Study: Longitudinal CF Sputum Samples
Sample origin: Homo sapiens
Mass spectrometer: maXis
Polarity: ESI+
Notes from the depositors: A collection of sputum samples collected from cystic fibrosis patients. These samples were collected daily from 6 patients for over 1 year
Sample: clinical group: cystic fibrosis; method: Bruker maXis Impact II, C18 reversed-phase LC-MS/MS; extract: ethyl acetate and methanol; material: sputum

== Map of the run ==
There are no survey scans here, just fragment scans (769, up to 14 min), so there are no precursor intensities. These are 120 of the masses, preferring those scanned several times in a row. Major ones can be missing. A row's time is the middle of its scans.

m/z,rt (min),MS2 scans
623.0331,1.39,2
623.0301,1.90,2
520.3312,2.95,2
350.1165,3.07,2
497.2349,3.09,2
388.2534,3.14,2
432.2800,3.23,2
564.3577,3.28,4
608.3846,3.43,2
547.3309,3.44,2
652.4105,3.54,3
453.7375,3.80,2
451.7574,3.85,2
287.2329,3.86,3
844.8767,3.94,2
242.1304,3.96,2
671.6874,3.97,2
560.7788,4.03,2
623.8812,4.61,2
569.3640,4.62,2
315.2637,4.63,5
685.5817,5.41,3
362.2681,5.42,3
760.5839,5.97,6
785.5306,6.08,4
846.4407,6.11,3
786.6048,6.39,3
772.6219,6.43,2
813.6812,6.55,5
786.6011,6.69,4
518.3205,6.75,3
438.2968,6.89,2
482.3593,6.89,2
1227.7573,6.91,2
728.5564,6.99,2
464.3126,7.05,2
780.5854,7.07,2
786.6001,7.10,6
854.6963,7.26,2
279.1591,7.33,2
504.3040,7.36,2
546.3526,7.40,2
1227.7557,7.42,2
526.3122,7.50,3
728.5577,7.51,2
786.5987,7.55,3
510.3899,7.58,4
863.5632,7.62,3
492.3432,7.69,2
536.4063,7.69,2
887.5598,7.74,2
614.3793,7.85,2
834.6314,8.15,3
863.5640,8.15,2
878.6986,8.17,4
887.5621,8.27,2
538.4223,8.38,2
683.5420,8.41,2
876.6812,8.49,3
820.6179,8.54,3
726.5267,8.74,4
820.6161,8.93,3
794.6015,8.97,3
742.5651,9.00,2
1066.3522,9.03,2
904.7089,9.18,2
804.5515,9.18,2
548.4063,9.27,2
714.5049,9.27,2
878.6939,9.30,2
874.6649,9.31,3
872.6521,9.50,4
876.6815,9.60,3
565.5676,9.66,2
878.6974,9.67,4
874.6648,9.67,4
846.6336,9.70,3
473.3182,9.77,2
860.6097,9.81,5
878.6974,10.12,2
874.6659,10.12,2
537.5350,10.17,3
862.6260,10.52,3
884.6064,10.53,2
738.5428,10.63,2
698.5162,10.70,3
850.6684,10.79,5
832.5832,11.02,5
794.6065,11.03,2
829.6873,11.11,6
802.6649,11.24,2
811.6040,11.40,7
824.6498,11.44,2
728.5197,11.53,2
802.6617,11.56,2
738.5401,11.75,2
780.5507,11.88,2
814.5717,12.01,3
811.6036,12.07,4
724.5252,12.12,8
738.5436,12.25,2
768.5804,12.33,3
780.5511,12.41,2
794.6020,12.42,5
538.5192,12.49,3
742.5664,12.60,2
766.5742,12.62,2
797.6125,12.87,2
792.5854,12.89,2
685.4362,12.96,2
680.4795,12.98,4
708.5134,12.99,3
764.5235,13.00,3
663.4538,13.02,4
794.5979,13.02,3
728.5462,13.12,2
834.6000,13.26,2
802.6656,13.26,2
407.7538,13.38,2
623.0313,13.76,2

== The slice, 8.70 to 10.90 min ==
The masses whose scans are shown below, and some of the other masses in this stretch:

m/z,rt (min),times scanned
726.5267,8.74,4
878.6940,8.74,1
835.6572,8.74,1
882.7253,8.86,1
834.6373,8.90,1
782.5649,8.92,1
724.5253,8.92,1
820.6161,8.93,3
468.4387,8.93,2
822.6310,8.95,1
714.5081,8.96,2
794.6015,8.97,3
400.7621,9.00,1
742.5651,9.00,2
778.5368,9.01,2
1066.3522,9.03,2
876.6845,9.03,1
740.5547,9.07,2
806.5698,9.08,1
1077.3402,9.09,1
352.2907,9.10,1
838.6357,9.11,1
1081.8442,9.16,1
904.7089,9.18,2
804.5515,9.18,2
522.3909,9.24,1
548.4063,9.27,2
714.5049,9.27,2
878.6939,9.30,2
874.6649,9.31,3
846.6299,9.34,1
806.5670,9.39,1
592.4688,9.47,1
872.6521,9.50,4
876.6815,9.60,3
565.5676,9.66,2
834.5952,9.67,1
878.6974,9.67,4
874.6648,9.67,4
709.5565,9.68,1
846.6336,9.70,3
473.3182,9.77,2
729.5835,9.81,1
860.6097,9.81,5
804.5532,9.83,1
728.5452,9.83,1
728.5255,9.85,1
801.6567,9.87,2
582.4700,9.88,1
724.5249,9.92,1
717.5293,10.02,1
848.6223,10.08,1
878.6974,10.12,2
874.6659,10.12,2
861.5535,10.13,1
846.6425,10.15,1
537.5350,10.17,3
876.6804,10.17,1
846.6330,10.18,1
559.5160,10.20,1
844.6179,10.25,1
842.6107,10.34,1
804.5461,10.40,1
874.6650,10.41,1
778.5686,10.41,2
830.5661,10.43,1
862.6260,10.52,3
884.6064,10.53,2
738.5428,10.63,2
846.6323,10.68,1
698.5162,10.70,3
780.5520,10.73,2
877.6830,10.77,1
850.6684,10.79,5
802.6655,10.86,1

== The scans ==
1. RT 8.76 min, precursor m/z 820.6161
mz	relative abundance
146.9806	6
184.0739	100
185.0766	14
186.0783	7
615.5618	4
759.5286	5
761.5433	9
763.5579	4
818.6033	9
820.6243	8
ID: Probably PC O-40:6, C48H86NO7P, as [M+H]+. This scan alone may not settle the call.

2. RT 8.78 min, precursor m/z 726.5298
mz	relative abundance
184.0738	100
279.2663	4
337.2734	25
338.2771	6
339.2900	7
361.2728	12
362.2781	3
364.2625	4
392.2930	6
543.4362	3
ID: Tentative composition C41H75NO7P+. The selected precursor is its M+2 isotope peak.

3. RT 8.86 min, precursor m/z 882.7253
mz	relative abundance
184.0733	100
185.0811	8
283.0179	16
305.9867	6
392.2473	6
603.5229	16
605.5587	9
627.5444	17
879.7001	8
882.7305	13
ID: Tentative composition C52H101NO7P+. This scan alone may not settle the call.
Peak assignments: 185.0811 C9H13O4+; 882.7305 C52H101NO7P+ (precursor)

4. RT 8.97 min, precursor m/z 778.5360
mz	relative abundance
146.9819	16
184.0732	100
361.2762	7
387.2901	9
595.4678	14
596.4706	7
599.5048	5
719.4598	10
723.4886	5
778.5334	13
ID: [M+H]+ of PC 36:6, C44H76NO8P.
Peak assignments: 387.2901 C25H39O3+; 595.4678 C32H68O7P+ (loss of C12H9NO); 599.5048 C39H67O4+ (loss of C5H10NO4P); 778.5334 C44H77NO8P+ (precursor)

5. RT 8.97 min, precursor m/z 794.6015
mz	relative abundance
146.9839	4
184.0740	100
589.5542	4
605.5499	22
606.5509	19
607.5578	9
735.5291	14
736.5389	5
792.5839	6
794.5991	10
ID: Tentatively the lipid PC O-38:5 (C46H84NO7P, [M+H]+). This scan alone may not settle the call.
Peak assignments: 146.9839 C4H4O4P+; 605.5499 C39H73O4+ (loss of C7H12NO3P); 794.5991 C46H85NO7P+ (precursor)

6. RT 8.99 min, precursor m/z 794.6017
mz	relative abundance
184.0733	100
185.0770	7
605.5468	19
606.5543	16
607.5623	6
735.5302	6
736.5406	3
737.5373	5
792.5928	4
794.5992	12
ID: Tentatively the lipid PC O-38:5 (C46H84NO7P, [M+H]+). This scan alone may not settle the call.
Peak assignments: 735.5302 C43H76O7P+ (loss of C3H9N)

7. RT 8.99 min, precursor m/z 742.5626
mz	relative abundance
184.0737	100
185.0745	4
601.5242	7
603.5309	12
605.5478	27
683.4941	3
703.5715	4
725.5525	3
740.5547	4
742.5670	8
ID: Tentatively the lipid PC O-34:4 (C42H78NO7P, [M+H]+). The selected precursor is its M+2 isotope peak.

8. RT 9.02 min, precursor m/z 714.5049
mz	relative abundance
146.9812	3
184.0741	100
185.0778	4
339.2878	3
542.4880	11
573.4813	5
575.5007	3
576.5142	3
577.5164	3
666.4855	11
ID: Composition C39H73NO8P+; not identified further. Likely class: Glycerophospholipids. This scan alone may not settle the call.
Peak assignments: 666.4855 C38H69NO6P+ (loss of CH4O2)

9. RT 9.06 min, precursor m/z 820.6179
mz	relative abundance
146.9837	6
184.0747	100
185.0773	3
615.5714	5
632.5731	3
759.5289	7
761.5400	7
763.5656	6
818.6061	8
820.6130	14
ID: Composition C48H87NO7P+; not identified further. This scan alone may not settle the call.

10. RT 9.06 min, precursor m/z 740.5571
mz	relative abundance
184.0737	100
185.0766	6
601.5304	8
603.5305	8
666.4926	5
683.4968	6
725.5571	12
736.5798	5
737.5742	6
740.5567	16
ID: Probably PC O-34:4, C42H78NO7P, as [M+H]+.
Peak assignments: 601.5304 C36H74O4P+ (loss of C6H5NO3); 740.5567 C42H79NO7P+ (precursor)

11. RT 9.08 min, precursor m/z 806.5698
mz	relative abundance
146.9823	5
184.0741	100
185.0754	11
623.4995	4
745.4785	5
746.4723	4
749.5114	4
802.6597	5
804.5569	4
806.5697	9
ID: Probably PC 38:6, C46H80NO8P, as [M+H]+.
Peak assignments: 623.4995 C34H72O7P+ (loss of C12H9NO); 806.5697 C46H81NO8P+ (precursor)

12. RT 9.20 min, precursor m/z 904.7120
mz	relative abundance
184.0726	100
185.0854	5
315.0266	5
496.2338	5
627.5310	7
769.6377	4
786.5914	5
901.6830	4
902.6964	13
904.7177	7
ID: C54H99NO7P+; most likely C54H98NO7P as [M+H]+. No structure assigned.

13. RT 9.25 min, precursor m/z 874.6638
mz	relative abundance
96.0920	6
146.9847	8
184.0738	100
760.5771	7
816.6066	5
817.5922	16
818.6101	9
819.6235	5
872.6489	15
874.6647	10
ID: Tentatively the lipid PC O-44:7 (C52H92NO7P, [M+H]+).
Peak assignments: 146.9847 C4H4O4P+; 818.6101 C48H85NO7P+ (loss of C4H8); 819.6235 C49H88O7P+ (loss of C3H5N); 874.6647 C52H93NO7P+ (precursor)

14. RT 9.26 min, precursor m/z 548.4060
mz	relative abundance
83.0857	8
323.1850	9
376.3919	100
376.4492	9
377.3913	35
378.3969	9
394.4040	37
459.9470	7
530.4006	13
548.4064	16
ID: Tentative composition C29H59NO6P+. This scan alone may not settle the call.

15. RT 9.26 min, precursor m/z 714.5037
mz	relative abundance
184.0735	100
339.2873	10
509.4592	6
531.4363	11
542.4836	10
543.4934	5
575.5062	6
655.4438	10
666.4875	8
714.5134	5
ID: Tentative composition C39H73NO8P+.
Peak assignments: 575.5062 C37H67O4+ (loss of C2H6NO4P); 666.4875 C38H69NO6P+ (loss of CH4O2); 714.5134 C39H73NO8P+ (precursor)

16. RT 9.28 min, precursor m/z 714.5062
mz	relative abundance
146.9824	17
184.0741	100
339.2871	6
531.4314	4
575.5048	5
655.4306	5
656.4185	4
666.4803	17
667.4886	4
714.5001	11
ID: Tentative composition C39H73NO8P+.
Peak assignments: 575.5048 C37H67O4+ (loss of C2H6NO4P); 714.5001 C39H73NO8P+ (precursor)

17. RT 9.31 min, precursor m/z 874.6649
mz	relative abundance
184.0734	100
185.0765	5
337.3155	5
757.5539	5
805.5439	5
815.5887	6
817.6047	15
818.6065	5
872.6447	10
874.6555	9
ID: Probably PC O-44:7, C52H92NO7P, as [M+H]+. This scan alone may not settle the call.
Peak assignments: 757.5539 C46H78O6P+ (loss of C6H15NO)

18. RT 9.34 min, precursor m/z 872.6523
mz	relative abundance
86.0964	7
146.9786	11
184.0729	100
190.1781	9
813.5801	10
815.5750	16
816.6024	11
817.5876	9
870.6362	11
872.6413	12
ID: Tentative composition C52H91NO7P+.
Peak assignments: 86.0964 C5H12N+; 813.5801 C49H82O7P+ (loss of C3H9N)

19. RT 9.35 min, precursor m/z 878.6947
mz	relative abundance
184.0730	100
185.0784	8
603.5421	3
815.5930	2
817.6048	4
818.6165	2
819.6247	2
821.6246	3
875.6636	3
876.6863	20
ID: C52H97NO7P+; most likely C52H96NO7P as [M+H]+. No structure assigned.

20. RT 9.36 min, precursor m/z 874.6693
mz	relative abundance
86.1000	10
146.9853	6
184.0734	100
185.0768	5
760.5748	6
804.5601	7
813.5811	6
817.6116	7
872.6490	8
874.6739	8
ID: Probably PC O-44:7, C52H92NO7P, as [M+H]+. This scan alone may not settle the call.
Peak assignments: 146.9853 C4H4O4P+; 817.6116 C49H86O7P+ (loss of C3H7N); 874.6739 C52H93NO7P+ (precursor)

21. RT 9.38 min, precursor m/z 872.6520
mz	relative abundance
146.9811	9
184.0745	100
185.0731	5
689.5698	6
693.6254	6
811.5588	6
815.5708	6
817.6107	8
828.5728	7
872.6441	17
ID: Tentatively the lipid PC O-44:8 (C52H90NO7P, [M+H]+). This scan alone may not settle the call.
Peak assignments: 817.6107 C49H86O7P+ (loss of C3H5N); 872.6441 C52H91NO7P+ (precursor)

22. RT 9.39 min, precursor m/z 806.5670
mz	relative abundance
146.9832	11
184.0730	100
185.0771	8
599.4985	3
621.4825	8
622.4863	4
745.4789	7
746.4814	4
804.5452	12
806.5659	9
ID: C46H81NO8P+; most likely C46H80NO8P as [M+H]+. No structure assigned.
Peak assignments: 622.4863 C40H64NO4+; 806.5659 C46H81NO8P+ (precursor)

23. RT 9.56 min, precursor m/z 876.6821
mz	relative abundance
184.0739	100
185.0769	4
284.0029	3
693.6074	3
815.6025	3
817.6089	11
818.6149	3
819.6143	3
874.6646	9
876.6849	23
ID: C52H95NO7P+; most likely C52H94NO7P as [M+H]+. No structure assigned.
Peak assignments: 817.6089 C49H86O7P+ (loss of C3H9N); 876.6849 C52H95NO7P+ (precursor)

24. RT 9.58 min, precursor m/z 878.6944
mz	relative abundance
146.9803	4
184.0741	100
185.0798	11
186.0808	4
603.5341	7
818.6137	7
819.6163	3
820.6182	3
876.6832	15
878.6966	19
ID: C52H97NO7P+; most likely C52H96NO7P as [M+H]+. No structure assigned.
Peak assignments: 603.5341 C39H71O4+; 878.6966 C52H97NO7P+ (precursor)

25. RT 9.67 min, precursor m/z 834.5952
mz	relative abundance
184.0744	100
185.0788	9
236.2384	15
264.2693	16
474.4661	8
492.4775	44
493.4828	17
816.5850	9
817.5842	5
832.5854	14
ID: [M+H]+ of PC 40:6, C48H84NO8P (rule-based lipid annotation).
Peak assignments: 236.2384 C16H30N+; 264.2693 C18H34N+; 474.4661 C32H60NO+; 492.4775 C32H62NO2+

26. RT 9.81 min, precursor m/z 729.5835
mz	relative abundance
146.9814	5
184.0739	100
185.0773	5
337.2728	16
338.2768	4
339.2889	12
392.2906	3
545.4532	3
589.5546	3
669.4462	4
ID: [M+H]+ of SM 36:2;O2, C41H81N2O6P.
Peak assignments: 337.2728 C21H37O3+; 339.2889 C21H39O3+

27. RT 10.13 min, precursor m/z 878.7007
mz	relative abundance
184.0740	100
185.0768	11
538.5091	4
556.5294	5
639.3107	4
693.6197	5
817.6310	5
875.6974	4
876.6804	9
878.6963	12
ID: ether phosphatidylcholine; PC O-44:5; C52H96NO7P; [M+H]+. Sum composition; the individual chains are not resolved.
Peak assignments: 556.5294 C34H70NO4+; 878.6963 C52H97NO7P+ (precursor)

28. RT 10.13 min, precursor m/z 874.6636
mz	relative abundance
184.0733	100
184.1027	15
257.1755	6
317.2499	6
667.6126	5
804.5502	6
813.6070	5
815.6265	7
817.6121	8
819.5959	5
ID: [M+H]+ of PC O-44:7, C52H92NO7P (rule-based lipid annotation). Only the total of carbons and double bonds is known.
Peak assignments: 257.1755 C14H25O4+; 817.6121 C49H86O7P+ (loss of C3H7N)

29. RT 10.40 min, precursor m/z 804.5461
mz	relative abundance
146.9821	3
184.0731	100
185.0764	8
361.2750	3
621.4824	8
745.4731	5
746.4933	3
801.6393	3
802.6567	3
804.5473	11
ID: [M+H]+ of PC 38:7, C46H78NO8P.

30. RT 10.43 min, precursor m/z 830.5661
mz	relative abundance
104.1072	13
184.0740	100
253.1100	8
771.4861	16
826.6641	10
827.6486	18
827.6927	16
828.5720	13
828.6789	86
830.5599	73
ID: Fragments are those of a phosphatidylcholine. Mass fits PC 40:8, C48H80NO8P, as [M+H]+.
Peak assignments: 104.1072 C5H14NO+

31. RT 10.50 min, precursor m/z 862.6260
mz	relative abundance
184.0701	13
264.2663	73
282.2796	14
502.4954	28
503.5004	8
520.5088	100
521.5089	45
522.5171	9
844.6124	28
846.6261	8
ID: [M+H]+ of Hex2Cer 34:1;O2, C46H87NO13; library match, given at the level the spectrum supports.
Peak assignments: 282.2796 C18H36NO+; 520.5088 C34H66NO2+; 844.6124 C46H86NO12+ (loss of H2O)

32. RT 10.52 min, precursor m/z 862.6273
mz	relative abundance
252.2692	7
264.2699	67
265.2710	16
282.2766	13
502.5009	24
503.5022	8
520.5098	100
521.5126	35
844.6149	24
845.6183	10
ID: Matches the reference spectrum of Hex2Cer 18:1;O2/16:0: C46H87NO13, ion [M+H]+.
Peak assignments: 252.2692 C17H34N+; 264.2699 C18H34N+; 502.5009 C34H64NO+; 520.5098 C34H66NO2+; 844.6149 C46H86NO12+ (loss of H2O)

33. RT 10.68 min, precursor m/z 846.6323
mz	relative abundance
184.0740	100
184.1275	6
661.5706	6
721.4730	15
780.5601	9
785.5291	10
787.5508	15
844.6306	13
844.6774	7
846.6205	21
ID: [M+H]+ of PC O-42:7, C50H88NO7P (rule-based lipid annotation).

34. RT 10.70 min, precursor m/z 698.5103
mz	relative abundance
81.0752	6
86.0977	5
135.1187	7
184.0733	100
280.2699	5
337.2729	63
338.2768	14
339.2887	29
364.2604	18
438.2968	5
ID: Tentative composition C39H73NO7P+.
Peak assignments: 337.2729 C21H37O3+; 339.2887 C21H39O3+; 364.2604 C18H39NO4P+; 438.2968 C21H45NO6P+

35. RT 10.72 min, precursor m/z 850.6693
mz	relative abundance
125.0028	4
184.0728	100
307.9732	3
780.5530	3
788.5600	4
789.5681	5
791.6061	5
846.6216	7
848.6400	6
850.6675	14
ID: [M+H]+ of PC O-42:5, C50H92NO7P (rule-based lipid annotation).

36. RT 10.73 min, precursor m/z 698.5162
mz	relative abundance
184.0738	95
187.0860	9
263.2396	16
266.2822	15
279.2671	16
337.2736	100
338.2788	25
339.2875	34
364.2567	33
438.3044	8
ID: No formula scored well. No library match.

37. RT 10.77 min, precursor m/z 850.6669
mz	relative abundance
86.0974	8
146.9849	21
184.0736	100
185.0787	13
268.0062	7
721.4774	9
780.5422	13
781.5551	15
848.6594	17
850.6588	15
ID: [M+H]+ of PC O-42:5, C50H92NO7P.
Peak assignments: 86.0974 C5H12N+; 146.9849 C4H4O4P+

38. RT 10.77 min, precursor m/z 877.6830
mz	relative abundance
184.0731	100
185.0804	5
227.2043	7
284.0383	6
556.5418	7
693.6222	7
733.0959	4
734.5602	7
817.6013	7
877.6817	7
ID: Probably PC O-44:6, C52H94NO7P, as [M+H]+. The selected precursor is its M+1 isotope peak.

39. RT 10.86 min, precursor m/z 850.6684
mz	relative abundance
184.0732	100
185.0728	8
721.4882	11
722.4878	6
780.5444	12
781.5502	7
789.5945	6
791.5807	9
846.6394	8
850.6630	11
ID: ether phosphatidylcholine; PC O-42:5; C50H92NO7P; [M+H]+.

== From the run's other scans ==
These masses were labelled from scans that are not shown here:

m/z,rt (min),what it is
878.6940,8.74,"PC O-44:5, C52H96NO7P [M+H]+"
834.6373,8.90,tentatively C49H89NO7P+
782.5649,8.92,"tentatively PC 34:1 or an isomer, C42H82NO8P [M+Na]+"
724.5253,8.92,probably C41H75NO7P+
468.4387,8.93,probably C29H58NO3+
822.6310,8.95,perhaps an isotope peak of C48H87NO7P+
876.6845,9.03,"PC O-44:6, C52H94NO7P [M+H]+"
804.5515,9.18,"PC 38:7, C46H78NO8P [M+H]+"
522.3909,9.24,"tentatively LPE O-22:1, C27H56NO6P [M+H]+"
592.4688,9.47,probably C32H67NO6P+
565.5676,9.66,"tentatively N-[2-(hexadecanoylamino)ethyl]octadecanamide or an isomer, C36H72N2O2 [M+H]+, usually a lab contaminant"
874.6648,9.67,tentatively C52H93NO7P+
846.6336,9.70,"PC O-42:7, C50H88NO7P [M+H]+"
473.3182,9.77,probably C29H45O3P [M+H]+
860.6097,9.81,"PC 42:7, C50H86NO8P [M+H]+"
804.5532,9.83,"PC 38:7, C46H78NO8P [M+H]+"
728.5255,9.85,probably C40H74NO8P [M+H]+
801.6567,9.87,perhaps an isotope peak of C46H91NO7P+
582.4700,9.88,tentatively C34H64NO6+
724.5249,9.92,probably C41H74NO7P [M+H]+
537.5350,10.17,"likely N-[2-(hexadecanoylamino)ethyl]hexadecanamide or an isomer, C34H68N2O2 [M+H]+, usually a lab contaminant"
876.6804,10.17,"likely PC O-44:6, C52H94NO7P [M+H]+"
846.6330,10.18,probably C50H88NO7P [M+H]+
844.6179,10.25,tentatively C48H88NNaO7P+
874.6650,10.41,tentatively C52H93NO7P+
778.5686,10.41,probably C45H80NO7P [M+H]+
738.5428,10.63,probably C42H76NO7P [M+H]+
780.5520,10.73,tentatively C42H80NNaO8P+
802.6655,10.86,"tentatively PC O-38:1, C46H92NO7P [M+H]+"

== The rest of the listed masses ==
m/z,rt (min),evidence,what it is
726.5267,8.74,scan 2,perhaps an isotope peak of C41H75NO7P+
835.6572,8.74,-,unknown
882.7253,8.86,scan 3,tentatively C52H101NO7P+
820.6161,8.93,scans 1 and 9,"likely PC O-40:6, C48H86NO7P [M+H]+"
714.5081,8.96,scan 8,probably C39H73NO8P+
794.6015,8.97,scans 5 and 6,"tentatively PC O-38:5, C46H84NO7P [M+H]+"
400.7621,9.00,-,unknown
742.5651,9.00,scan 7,perhaps an isotope peak of C42H79NO7P+
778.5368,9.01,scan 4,"PC 36:6, C44H76NO8P [M+H]+"
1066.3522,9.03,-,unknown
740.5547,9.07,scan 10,"likely PC O-34:4, C42H78NO7P [M+H]+"
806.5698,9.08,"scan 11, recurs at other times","likely PC 38:6, C46H80NO8P [M+H]+ (perhaps background, or a peak's tail)"
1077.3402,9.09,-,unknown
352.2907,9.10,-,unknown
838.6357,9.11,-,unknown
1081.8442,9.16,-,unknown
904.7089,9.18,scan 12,probably C54H98NO7P [M+H]+
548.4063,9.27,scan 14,tentatively C29H59NO6P+
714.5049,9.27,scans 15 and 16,tentatively C39H73NO8P+
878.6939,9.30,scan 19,probably C52H96NO7P [M+H]+
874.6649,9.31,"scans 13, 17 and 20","likely PC O-44:7, C52H92NO7P [M+H]+"
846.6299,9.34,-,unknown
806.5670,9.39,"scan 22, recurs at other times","probably C46H80NO8P [M+H]+ (perhaps background, or a peak's tail)"
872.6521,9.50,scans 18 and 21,"tentatively PC O-44:8, C52H90NO7P [M+H]+"
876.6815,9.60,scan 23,probably C52H94NO7P [M+H]+
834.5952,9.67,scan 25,"PC 40:6, C48H84NO8P [M+H]+"
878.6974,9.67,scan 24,probably C52H96NO7P [M+H]+
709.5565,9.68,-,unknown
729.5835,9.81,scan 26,"SM 36:2;O2, C41H81N2O6P [M+H]+"
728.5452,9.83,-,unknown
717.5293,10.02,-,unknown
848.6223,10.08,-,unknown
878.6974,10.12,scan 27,"PC O-44:5, C52H96NO7P [M+H]+"
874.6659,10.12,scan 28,"PC O-44:7, C52H92NO7P [M+H]+"
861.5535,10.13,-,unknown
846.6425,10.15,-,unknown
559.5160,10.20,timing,"probably [M+Na]+ of the molecule that gives 537.5350 (likely N-[2-(hexadecanoylamino)ethyl]hexadecanamide or an isomer), usually a lab contaminant"
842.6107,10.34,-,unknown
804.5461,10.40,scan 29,"PC 38:7, C46H78NO8P [M+H]+"
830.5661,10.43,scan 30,"PC 40:8, C48H80NO8P [M+H]+"
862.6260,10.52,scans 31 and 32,"putatively Hex2Cer 34:1;O2, C46H87NO13 [M+H]+"
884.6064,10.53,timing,probably [M+Na]+ of the molecule that gives 862.6260 (putatively Hex2Cer 34:1;O2)
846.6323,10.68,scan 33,"PC O-42:7, C50H88NO7P [M+H]+"
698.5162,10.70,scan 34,tentatively C39H73NO7P+
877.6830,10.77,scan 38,perhaps an isotope peak of C52H95NO7P+
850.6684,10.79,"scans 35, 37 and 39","PC O-42:5, C50H92NO7P [M+H]+"

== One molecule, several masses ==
- At 10.17 min, 2 masses probably come from one molecule, likely N-[2-(hexadecanoylamino)ethyl]hexadecanamide or an isomer (C34H68N2O2), usually a lab contaminant: 537.5350 [M+H]+ and 559.5160 [M+Na]+.
- At 10.52 min, 2 masses probably come from one molecule, putatively Hex2Cer 34:1;O2 (C46H87NO13): 862.6260 [M+H]+ and 884.6064 [M+Na]+.